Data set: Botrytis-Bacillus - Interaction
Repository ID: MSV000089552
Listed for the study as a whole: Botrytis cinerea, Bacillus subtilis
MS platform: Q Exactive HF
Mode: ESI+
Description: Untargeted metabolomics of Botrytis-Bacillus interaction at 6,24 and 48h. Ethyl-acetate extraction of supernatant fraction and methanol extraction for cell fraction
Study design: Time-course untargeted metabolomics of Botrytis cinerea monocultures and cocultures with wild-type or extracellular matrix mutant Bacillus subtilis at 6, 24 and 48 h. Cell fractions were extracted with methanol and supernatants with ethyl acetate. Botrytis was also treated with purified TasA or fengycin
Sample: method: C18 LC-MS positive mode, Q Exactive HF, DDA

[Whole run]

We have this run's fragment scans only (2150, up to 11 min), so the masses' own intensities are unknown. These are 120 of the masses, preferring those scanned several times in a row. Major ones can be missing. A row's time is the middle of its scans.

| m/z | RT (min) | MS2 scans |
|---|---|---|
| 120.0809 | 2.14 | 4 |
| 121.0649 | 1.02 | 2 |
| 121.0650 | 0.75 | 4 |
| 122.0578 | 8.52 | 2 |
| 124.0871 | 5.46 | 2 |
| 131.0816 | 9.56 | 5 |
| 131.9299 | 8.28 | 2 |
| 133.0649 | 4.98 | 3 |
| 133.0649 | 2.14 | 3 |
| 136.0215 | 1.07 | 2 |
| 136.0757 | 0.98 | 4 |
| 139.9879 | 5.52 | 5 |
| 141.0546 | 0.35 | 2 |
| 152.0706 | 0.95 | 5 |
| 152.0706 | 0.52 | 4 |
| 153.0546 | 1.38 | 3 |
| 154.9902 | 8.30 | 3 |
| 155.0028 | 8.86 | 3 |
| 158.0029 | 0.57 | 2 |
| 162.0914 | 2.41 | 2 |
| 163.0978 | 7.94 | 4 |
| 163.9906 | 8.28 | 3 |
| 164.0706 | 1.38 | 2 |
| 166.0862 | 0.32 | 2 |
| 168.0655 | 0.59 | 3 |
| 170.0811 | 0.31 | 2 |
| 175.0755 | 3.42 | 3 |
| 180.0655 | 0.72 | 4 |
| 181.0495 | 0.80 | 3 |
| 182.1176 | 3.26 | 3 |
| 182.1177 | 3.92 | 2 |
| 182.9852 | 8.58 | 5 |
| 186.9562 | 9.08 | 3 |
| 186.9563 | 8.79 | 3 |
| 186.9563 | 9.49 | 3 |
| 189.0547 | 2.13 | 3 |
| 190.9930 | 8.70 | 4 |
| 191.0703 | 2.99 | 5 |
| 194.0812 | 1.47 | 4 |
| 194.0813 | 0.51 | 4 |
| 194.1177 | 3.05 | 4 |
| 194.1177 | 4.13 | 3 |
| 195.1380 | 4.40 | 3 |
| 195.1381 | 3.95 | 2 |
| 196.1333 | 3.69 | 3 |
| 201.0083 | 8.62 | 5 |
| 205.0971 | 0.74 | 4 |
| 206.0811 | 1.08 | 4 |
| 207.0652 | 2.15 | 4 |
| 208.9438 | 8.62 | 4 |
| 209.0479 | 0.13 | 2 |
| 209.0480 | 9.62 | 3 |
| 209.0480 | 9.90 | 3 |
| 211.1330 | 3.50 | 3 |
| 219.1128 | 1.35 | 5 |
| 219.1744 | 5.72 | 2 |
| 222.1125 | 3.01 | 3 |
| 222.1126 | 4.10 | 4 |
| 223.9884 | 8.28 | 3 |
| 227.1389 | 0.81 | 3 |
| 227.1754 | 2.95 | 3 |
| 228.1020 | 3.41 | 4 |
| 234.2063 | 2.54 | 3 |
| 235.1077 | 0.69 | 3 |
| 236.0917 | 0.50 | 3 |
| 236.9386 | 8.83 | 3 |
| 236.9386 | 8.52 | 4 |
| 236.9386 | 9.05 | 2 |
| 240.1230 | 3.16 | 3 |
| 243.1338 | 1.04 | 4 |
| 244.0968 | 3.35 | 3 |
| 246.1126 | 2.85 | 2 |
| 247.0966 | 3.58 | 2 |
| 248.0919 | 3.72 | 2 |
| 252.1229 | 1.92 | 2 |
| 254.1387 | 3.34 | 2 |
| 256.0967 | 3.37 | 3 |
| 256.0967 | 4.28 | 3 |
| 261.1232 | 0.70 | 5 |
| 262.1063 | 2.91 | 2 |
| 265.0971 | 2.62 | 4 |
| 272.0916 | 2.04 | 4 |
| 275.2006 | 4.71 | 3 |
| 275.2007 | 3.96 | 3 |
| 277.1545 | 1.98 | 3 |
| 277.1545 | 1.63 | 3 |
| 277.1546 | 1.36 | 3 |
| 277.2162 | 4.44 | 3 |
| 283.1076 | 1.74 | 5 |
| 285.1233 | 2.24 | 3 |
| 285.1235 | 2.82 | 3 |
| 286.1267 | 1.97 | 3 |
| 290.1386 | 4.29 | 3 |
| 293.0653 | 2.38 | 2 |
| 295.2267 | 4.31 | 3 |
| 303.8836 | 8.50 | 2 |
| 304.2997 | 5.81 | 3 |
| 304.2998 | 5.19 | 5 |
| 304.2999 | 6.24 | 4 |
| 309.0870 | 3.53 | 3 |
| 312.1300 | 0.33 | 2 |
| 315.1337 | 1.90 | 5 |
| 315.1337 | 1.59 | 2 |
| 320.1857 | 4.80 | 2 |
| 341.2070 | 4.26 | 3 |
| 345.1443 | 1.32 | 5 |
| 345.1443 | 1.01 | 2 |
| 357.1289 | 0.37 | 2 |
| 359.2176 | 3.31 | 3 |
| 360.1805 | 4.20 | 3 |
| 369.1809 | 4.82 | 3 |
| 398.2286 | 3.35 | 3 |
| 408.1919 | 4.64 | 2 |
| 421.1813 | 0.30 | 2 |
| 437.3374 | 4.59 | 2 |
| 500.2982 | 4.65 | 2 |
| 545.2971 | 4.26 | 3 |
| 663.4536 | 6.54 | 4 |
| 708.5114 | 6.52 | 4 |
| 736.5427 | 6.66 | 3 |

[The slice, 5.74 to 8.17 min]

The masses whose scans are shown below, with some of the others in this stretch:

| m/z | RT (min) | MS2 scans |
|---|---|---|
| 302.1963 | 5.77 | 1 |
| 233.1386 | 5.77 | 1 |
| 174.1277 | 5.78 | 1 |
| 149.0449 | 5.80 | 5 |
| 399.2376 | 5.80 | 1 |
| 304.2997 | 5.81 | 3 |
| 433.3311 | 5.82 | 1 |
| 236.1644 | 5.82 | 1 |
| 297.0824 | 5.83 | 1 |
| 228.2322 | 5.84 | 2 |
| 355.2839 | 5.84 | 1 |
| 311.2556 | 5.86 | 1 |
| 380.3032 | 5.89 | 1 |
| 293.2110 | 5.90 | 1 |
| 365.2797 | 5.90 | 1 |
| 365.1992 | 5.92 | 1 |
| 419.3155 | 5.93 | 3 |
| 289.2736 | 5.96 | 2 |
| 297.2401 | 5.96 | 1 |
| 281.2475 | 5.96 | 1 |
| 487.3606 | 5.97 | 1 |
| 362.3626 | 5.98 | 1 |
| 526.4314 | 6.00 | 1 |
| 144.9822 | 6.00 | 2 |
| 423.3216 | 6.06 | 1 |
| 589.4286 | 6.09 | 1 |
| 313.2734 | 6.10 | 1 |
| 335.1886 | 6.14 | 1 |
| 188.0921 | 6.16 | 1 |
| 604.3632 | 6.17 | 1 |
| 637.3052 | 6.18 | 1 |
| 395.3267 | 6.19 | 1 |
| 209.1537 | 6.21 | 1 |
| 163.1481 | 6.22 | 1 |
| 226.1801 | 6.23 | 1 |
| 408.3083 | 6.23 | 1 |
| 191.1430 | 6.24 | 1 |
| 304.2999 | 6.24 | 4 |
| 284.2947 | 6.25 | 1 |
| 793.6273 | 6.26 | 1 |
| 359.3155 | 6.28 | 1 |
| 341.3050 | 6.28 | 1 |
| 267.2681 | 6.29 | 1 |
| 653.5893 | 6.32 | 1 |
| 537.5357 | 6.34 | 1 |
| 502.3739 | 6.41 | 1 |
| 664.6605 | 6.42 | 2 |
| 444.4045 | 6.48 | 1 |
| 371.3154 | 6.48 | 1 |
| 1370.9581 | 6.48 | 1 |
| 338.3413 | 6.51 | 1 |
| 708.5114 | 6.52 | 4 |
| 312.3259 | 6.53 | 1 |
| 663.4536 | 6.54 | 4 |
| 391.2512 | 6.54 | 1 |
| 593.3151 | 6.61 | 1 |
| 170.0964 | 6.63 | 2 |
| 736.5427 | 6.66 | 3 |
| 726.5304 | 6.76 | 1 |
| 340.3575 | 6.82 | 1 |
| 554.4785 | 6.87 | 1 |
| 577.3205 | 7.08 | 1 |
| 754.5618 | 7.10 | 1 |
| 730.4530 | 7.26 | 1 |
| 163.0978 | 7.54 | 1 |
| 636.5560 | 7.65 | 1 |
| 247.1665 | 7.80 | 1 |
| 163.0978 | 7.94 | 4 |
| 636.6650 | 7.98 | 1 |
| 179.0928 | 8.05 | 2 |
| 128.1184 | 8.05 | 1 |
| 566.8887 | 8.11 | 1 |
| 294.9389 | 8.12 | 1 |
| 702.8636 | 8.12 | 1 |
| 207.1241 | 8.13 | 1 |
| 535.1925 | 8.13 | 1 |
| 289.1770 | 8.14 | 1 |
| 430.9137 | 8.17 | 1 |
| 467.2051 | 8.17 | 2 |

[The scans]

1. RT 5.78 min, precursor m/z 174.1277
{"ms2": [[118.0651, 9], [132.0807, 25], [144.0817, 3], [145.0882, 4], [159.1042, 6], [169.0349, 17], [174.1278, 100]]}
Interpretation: [M+H]+ of C12H15N, probably 2,2,4-Trimethyl-1,2-dihydroquinoline, CC1=CC(C)(C)Nc2ccccc21.
Assigned peaks:
174.1278 = C12H16N+ precursor
159.1042 = C11H13N+•
145.0882 = C10H11N+•
144.0817 = C10H10N+
132.0807 = C9H10N+
118.0651 = C8H8N+
Ranked candidates for C12H15N [M+H]+:
2,2,4-Trimethyl-1,2-dihydroquinoline, CC1=CC(C)(C)Nc2ccccc21, p=0.83
none of these, p=0.17

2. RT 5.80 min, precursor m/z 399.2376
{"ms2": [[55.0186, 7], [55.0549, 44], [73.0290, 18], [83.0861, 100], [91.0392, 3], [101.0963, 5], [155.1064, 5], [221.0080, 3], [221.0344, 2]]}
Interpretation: Likely formula C21H34O7 ([M+H]+, ion C21H35O7+).
Assigned peaks:
155.1064 = C9H15O2+
101.0963 = C6H13O+
83.0861 = C6H11+
73.0290 = C3H5O2+
55.0549 = C4H7+
55.0186 = C3H3O+

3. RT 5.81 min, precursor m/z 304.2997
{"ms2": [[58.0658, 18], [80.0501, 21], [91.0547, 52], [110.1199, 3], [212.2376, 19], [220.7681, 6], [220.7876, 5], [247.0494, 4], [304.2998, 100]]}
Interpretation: Tentatively Benzododecinium, CCCCCCCCCCCC[N+](C)(C)Cc1ccccc1 or a related isomer (C21H38N, [M]+).
Assigned peaks:
304.2998 = C21H38N+ precursor
212.2376 = C14H30N+
91.0547 = C7H7+
80.0501 = C5H6N+
58.0658 = C3H8N+

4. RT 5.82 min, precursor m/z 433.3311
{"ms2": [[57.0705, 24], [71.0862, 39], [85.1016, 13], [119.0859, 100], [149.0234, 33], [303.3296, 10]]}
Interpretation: Ion formula C27H45O4+; adduct and structure open. A better scan would help confirm this.
Assigned peaks:
149.0234 = C8H5O3+
119.0859 = C9H11+
85.1016 = C6H13+
71.0862 = C5H11+
57.0705 = C4H9+

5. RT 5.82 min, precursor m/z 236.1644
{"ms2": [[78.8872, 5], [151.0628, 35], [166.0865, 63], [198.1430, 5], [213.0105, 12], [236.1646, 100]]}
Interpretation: Tentatively Padimate A, CCCCCOC(=O)c1ccc(N(C)C)cc1 (C14H21NO2, [M+H]+).
Assigned peaks:
236.1646 = C14H22NO2+ precursor
166.0865 = C9H12NO2+
151.0628 = C8H9NO2+•
Ranked candidates for C14H21NO2 [M+H]+:
Padimate A, CCCCCOC(=O)c1ccc(N(C)C)cc1, p=0.77
3-methylbutyl 3-(dimethylamino)benzoate, CC(C)CCOC(=O)c1cccc(N(C)C)c1, p=0.04
none of these, p=0.19

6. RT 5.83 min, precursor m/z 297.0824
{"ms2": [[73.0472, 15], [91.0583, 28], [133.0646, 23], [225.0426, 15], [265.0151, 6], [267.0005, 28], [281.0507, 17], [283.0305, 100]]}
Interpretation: Reads as metal adduct ion.

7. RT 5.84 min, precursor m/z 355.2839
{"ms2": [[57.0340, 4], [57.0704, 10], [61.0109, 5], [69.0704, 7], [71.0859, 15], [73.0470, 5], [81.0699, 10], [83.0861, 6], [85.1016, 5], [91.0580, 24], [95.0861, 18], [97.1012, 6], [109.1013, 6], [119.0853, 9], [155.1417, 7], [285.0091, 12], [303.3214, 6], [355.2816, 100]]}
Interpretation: By mass alone: 119.0853 C9H11+, 109.1013 C8H13+, 97.1012 C7H13+, 95.0861 C7H11+, 85.1016 C6H13+, 83.0861 C6H11+, 81.0699 C6H9+, 71.0859 C5H11+, 69.0704 C5H9+, 57.0704 C4H9+, 57.0340 C3H5O+.

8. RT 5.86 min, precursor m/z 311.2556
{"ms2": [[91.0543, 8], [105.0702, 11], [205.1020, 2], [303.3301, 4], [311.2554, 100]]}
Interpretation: Ion formula C17H36NaO3+; adduct and structure open. This ion alone may not settle the call.

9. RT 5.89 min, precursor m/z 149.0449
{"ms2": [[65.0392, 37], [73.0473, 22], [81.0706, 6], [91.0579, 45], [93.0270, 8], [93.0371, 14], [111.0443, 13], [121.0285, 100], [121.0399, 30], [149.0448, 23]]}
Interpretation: By mass alone: 111.0443 C6H7O2+.

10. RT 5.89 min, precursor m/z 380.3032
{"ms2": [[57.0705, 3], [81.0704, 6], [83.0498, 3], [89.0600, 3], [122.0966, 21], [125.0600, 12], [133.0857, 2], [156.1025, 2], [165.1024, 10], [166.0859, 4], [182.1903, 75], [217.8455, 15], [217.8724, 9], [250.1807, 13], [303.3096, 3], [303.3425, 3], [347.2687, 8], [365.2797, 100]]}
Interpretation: By mass alone: 165.1024 C9H13N2O+, 125.0600 C7H9O2+, 122.0966 C8H12N+, 81.0704 C6H9+.

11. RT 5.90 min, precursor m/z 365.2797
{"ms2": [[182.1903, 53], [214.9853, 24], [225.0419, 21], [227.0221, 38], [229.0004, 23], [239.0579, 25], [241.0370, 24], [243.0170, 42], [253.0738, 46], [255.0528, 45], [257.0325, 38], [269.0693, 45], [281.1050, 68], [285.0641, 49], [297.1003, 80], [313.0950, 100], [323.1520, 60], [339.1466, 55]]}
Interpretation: Ion formula C21H37N2O3+; adduct and structure open. A better scan would help confirm this. Some main peaks are unassigned, so the spectrum may be mixed.

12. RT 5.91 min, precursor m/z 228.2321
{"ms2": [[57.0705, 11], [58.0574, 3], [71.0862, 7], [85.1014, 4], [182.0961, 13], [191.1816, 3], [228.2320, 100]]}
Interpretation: Best ion formula, uncertain: C14H30NO+.
Assigned peaks:
228.2320 = C14H30NO+ precursor
85.1014 = C6H13+
71.0862 = C5H11+
57.0705 = C4H9+

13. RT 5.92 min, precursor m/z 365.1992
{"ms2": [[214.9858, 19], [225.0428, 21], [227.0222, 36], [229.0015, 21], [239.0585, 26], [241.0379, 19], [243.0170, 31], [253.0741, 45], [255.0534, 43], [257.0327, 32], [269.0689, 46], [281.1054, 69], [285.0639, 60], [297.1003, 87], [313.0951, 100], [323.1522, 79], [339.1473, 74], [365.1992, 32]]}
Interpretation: Reads as iron adduct ion (FeC16H37O5+).

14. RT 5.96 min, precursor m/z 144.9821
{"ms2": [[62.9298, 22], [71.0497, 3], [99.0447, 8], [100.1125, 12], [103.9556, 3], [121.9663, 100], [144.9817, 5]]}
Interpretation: Reads as inorganic or metal-containing ion.

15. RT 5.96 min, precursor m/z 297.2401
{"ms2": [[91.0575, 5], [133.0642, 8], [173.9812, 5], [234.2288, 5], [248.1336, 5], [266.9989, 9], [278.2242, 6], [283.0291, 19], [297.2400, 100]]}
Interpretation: Reads as siloxane background ion. A better scan would help confirm this.

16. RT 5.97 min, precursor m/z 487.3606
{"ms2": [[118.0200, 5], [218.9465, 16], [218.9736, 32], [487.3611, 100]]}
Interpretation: Ion formula C25H52NaO7+; adduct and structure open. This ion alone may not settle the call.

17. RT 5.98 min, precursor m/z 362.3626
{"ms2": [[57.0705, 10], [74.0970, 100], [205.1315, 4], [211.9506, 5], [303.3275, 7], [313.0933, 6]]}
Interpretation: Best ion formula, uncertain: C21H48NO3+. A better scan would help confirm this.
Assigned peaks:
57.0705 = C4H9+

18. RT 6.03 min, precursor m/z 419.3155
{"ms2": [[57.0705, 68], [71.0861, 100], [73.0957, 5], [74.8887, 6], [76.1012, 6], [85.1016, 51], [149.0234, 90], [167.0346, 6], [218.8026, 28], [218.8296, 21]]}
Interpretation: Likely formula C26H42O4 ([M+H]+, ion C26H43O4+).
Assigned peaks:
167.0346 = C8H7O4+
149.0234 = C8H5O3+
85.1016 = C6H13+
71.0861 = C5H11+
57.0705 = C4H9+

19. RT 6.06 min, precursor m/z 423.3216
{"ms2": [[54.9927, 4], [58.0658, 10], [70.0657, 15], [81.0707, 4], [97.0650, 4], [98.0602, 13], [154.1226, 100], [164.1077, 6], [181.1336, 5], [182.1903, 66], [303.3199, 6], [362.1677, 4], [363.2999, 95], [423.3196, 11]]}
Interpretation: Best ion formula, uncertain: C24H43N2O4+.
Assigned peaks:
423.3196 = C24H43N2O4+ precursor
182.1903 = C12H24N+
181.1336 = C10H17N2O+
164.1077 = C10H14NO+
154.1226 = C9H16NO+
98.0602 = C5H8NO+
81.0707 = C6H9+
70.0657 = C4H8N+
58.0658 = C3H8N+

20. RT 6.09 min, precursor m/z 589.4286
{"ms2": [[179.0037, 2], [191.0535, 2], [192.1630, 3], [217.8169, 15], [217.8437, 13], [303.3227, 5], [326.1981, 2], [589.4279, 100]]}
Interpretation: Ion formula C30H62NaO9+; adduct and structure open. This ion alone may not settle the call.

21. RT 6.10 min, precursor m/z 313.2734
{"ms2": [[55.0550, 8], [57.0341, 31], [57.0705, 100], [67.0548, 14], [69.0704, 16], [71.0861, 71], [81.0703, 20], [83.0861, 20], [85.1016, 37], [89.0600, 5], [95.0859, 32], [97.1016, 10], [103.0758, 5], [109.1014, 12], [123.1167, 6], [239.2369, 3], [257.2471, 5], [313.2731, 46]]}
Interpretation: Probably MG 16:0, C19H38O4, as [M+H-H2O]+.
Assigned peaks:
313.2731 = C19H37O3+ precursor
257.2471 = C16H33O2+
123.1167 = C9H15+
109.1014 = C8H13+
103.0758 = C5H11O2+
97.1016 = C7H13+
95.0859 = C7H11+
85.1016 = C6H13+
83.0861 = C6H11+
81.0703 = C6H9+
71.0861 = C5H11+
69.0704 = C5H9+
67.0548 = C5H7+
57.0705 = C4H9+
57.0341 = C3H5O+
55.0550 = C4H7+

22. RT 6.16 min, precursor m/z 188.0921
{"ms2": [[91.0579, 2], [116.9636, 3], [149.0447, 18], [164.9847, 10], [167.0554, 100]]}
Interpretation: Reads as siloxane background ion.

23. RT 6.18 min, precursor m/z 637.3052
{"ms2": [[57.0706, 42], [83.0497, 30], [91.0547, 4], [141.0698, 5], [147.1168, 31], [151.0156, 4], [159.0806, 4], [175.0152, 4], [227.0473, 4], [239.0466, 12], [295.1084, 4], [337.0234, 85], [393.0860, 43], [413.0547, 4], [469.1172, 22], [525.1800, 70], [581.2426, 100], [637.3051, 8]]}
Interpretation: Tentatively CC(C)(C)c1ccc(OP2(=O)OCC3(CO2)COP(=O)(Oc2ccc(C(C)(C)C)cc2C(C)(C)C)OC3)c(C(C)(C)C)c1 (C33H50O8P2, [M+H]+). Likely class: Organic phosphoric acids and derivatives.
Assigned peaks:
637.3051 = C33H51O8P2+ precursor
581.2426 = C29H43O8P2+
525.1800 = C25H35O8P2+
469.1172 = C21H27O8P2+
413.0547 = C17H19O8P2+
393.0860 = C15H23O8P2+
337.0234 = C11H15O8P2+
239.0466 = C11H12O4P+
227.0473 = C10H12O4P+
175.0152 = C6H8O4P+
147.1168 = C11H15+
141.0698 = C11H9+
91.0547 = C7H7+
83.0497 = C5H7O+
57.0706 = C4H9+
Ranked candidates for C33H50O8P2 [M+H]+:
CC(C)(C)c1ccc(OP2(=O)OCC3(CO2)COP(=O)(Oc2ccc(C(C)(C)C)cc2C(C)(C)C)OC3)c(C(C)(C)C)c1, p=0.65
none of these, p=0.35

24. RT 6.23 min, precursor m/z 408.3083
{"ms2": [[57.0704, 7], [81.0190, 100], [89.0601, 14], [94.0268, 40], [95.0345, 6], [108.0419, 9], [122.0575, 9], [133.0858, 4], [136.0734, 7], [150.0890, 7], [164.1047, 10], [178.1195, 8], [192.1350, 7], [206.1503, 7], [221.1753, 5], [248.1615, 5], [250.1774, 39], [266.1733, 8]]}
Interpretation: By mass alone: 89.0601 C4H9O2+, 57.0704 C4H9+.

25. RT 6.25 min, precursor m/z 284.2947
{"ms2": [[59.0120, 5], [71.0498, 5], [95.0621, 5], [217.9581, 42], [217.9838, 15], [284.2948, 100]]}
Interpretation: Ion formula C18H38NO+; adduct and structure open. A better scan would help confirm this.

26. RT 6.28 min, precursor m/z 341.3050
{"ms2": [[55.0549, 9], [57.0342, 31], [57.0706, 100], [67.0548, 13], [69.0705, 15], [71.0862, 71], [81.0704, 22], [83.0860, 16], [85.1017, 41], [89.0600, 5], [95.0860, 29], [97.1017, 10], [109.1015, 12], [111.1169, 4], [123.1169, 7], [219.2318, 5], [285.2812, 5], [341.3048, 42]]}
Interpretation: Probably MG 18:0, C21H42O4, as [M+H-H2O]+.
Assigned peaks:
341.3048 = C21H41O3+ precursor
123.1169 = C9H15+
111.1169 = C8H15+
109.1015 = C8H13+
97.1017 = C7H13+
95.0860 = C7H11+
85.1017 = C6H13+
83.0860 = C6H11+
81.0704 = C6H9+
71.0862 = C5H11+
69.0705 = C5H9+
67.0548 = C5H7+
57.0706 = C4H9+
57.0342 = C3H5O+
55.0549 = C4H7+

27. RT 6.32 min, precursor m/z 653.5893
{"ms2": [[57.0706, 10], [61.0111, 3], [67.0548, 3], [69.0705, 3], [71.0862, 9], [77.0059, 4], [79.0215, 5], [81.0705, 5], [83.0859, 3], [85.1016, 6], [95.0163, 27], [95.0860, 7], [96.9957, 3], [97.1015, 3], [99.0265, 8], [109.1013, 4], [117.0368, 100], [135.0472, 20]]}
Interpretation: By mass alone: 95.0860 C7H11+, 85.1016 C6H13+, 81.0705 C6H9+. Ranked ion formulas (unconfirmed): C41H81O3S+, score 0.16.

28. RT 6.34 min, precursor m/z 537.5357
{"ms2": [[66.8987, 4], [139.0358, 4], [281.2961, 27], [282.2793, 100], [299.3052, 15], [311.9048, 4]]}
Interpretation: Likely N-[2-(hexadecanoylamino)ethyl]hexadecanamide, CCCCCCCCCCCCCCCC(=O)NCCNC(=O)CCCCCCCCCCCCCCC or a close isomer (C34H68N2O2, [M+H]+).
Assigned peaks:
282.2793 = C18H36NO+
281.2961 = C18H37N2+

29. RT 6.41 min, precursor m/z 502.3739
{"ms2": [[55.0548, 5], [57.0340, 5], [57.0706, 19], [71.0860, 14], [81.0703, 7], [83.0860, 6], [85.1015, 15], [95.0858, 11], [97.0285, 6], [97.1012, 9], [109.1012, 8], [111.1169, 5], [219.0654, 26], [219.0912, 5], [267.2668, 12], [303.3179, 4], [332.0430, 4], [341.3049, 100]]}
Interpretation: Likely formula C27H48O7 ([M+NH4]+, ion C27H52NO7+).
Assigned peaks:
341.3049 = C21H41O3+
219.0654 = C12H11O4+
111.1169 = C8H15+
109.1012 = C8H13+
97.1012 = C7H13+
97.0285 = C5H5O2+
95.0858 = C7H11+
85.1015 = C6H13+
83.0860 = C6H11+
81.0703 = C6H9+
71.0860 = C5H11+
57.0706 = C4H9+
57.0340 = C3H5O+
55.0548 = C4H7+

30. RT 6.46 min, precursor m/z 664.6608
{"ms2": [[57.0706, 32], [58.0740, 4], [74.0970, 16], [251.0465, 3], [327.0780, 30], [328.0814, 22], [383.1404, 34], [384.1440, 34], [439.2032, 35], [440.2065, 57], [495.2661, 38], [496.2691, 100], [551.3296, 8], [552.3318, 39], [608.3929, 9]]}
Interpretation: Best ion formula, uncertain: C43H86NO3+. Some main peaks are unassigned, so the spectrum may be mixed.

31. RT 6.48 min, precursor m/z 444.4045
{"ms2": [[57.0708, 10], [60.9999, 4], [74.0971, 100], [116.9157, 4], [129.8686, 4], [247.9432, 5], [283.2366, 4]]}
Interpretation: Best ion formula, uncertain: C26H54NO4+.
Assigned peaks:
74.0971 = C4H12N+
57.0708 = C4H9+
Ranked candidates for C26H53NO4 [M+H]+:
(1-hydroxy-3-octadecoxypropan-2-yl) N-butylcarbamate, CCCCCCCCCCCCCCCCCCOCC(CO)OC(=O)NCCCC, p=0.20
none of these, p=0.80

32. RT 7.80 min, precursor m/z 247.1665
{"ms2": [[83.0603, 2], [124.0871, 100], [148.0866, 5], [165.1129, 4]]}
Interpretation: Best ion formula, uncertain: C12H19N6+.
Assigned peaks:
148.0866 = C8H10N3+
124.0871 = C6H10N3+

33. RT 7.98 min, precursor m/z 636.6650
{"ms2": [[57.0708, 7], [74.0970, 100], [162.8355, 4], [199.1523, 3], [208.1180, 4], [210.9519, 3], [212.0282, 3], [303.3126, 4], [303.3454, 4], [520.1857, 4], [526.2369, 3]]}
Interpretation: Best ion formula, uncertain: C42H86NO2+.
Assigned peaks:
57.0708 = C4H9+

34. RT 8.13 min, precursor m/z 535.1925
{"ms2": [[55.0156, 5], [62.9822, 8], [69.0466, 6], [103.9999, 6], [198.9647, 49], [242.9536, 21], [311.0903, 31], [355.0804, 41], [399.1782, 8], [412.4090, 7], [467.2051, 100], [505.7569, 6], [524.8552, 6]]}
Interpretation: Ranked ion formulas (unconfirmed): C23H36O12P+, score 0.11.

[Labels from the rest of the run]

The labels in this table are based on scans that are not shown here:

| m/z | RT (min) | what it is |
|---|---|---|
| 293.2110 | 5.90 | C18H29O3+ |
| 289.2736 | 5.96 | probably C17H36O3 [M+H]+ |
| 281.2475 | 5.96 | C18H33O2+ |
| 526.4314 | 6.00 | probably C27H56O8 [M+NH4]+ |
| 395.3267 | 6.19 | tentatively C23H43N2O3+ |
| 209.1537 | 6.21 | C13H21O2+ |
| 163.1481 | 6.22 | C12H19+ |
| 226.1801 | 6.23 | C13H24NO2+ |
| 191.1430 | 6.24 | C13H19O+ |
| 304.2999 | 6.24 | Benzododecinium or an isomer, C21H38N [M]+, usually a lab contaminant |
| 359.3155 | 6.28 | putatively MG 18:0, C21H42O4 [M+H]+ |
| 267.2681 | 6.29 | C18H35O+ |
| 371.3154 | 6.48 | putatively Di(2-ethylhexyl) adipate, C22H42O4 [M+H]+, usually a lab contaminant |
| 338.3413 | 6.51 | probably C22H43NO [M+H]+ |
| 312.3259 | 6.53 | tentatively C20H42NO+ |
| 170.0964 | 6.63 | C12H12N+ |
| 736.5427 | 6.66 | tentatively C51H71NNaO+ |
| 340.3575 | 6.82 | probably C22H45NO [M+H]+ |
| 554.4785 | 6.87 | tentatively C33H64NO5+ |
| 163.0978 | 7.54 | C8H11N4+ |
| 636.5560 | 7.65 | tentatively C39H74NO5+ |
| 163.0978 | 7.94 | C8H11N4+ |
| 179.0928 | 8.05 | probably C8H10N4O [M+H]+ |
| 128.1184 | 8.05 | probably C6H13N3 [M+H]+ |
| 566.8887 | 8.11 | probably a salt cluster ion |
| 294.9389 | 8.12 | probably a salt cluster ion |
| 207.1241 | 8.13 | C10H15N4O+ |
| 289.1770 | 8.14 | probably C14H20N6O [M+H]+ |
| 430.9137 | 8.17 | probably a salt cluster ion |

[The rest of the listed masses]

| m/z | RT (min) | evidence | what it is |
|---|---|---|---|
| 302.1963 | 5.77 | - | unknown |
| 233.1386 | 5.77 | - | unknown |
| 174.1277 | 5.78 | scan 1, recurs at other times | likely 2,2,4-Trimethyl-1,2-dihydroquinoline, C12H15N [M+H]+, usually a lab contaminant (perhaps background, or a peak's tail) |
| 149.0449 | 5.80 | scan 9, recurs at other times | unknown (perhaps background, or a peak's tail) |
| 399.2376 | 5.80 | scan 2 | probably C21H34O7 [M+H]+ |
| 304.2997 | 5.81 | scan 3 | tentatively Benzododecinium or an isomer, C21H38N [M]+, usually a lab contaminant |
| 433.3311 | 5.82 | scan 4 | probably C27H45O4+ |
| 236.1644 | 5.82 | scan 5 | tentatively Padimate A, C14H21NO2 [M+H]+ |
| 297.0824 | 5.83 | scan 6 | probably a metal adduct ion |
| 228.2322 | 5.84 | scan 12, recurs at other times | tentatively C14H30NO+ (perhaps background, or a peak's tail) |
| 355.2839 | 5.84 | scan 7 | unknown |
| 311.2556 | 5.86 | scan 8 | probably C17H36NaO3+ |
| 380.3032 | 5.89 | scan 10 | unknown |
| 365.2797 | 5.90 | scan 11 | probably C21H37N2O3+ (the spectrum may be mixed) |
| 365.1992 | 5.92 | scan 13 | probably an iron adduct ion |
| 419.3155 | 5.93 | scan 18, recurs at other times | probably C26H42O4 [M+H]+ (perhaps background, or a peak's tail) |
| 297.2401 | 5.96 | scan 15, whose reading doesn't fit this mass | unknown |
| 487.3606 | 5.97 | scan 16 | probably C25H52NaO7+ |
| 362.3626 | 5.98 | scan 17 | tentatively C21H48NO3+ |
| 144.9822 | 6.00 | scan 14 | probably an inorganic or metal-containing ion |
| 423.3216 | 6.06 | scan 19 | tentatively C24H43N2O4+ |
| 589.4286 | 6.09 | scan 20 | probably C30H62NaO9+ |
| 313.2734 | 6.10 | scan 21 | likely MG 16:0, C19H38O4 [M+H-H2O]+ |
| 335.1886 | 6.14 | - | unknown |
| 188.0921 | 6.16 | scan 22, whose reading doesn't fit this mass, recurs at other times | unknown (perhaps background, or a peak's tail) |
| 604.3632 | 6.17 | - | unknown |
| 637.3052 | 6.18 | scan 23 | tentatively CC(C)(C)c1ccc(OP2(=O)OCC3(CO2)COP(=O)(Oc2ccc(C(C)(C)C)cc2C(C)(C)C)OC3)c(C(C)(C)C)c1, C33H50O8P2 [M+H]+, usually a lab contaminant |
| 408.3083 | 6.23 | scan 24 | unknown |
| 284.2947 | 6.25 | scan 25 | probably C18H38NO+ |
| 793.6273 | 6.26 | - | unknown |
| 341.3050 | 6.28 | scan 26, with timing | probably [M+H-H2O]+ of the molecule that gives 359.3155 (putatively MG 18:0) |
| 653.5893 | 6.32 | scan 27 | unknown |
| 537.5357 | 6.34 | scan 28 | likely N-[2-(hexadecanoylamino)ethyl]hexadecanamide or an isomer, C34H68N2O2 [M+H]+, usually a lab contaminant |
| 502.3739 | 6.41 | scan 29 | probably C27H48O7 [M+NH4]+ |
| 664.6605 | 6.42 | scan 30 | tentatively C43H86NO3+ (the spectrum may be mixed) |
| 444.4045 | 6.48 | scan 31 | tentatively C26H54NO4+ |
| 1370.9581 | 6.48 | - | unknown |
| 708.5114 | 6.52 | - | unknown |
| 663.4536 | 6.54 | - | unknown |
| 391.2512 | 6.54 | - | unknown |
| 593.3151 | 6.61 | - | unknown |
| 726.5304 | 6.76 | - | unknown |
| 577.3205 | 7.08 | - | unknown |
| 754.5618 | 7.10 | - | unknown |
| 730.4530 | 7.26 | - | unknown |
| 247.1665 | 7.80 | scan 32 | tentatively C12H19N6+ |
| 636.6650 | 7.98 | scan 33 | tentatively C42H86NO2+ |
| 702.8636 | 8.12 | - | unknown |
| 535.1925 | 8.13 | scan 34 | unknown |
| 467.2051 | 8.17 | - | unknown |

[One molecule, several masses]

- At 6.28 min, 2 masses probably come from one molecule, putatively MG 18:0 (C21H42O4): 359.3155 [M+H]+ and 341.3050 [M+H-H2O]+.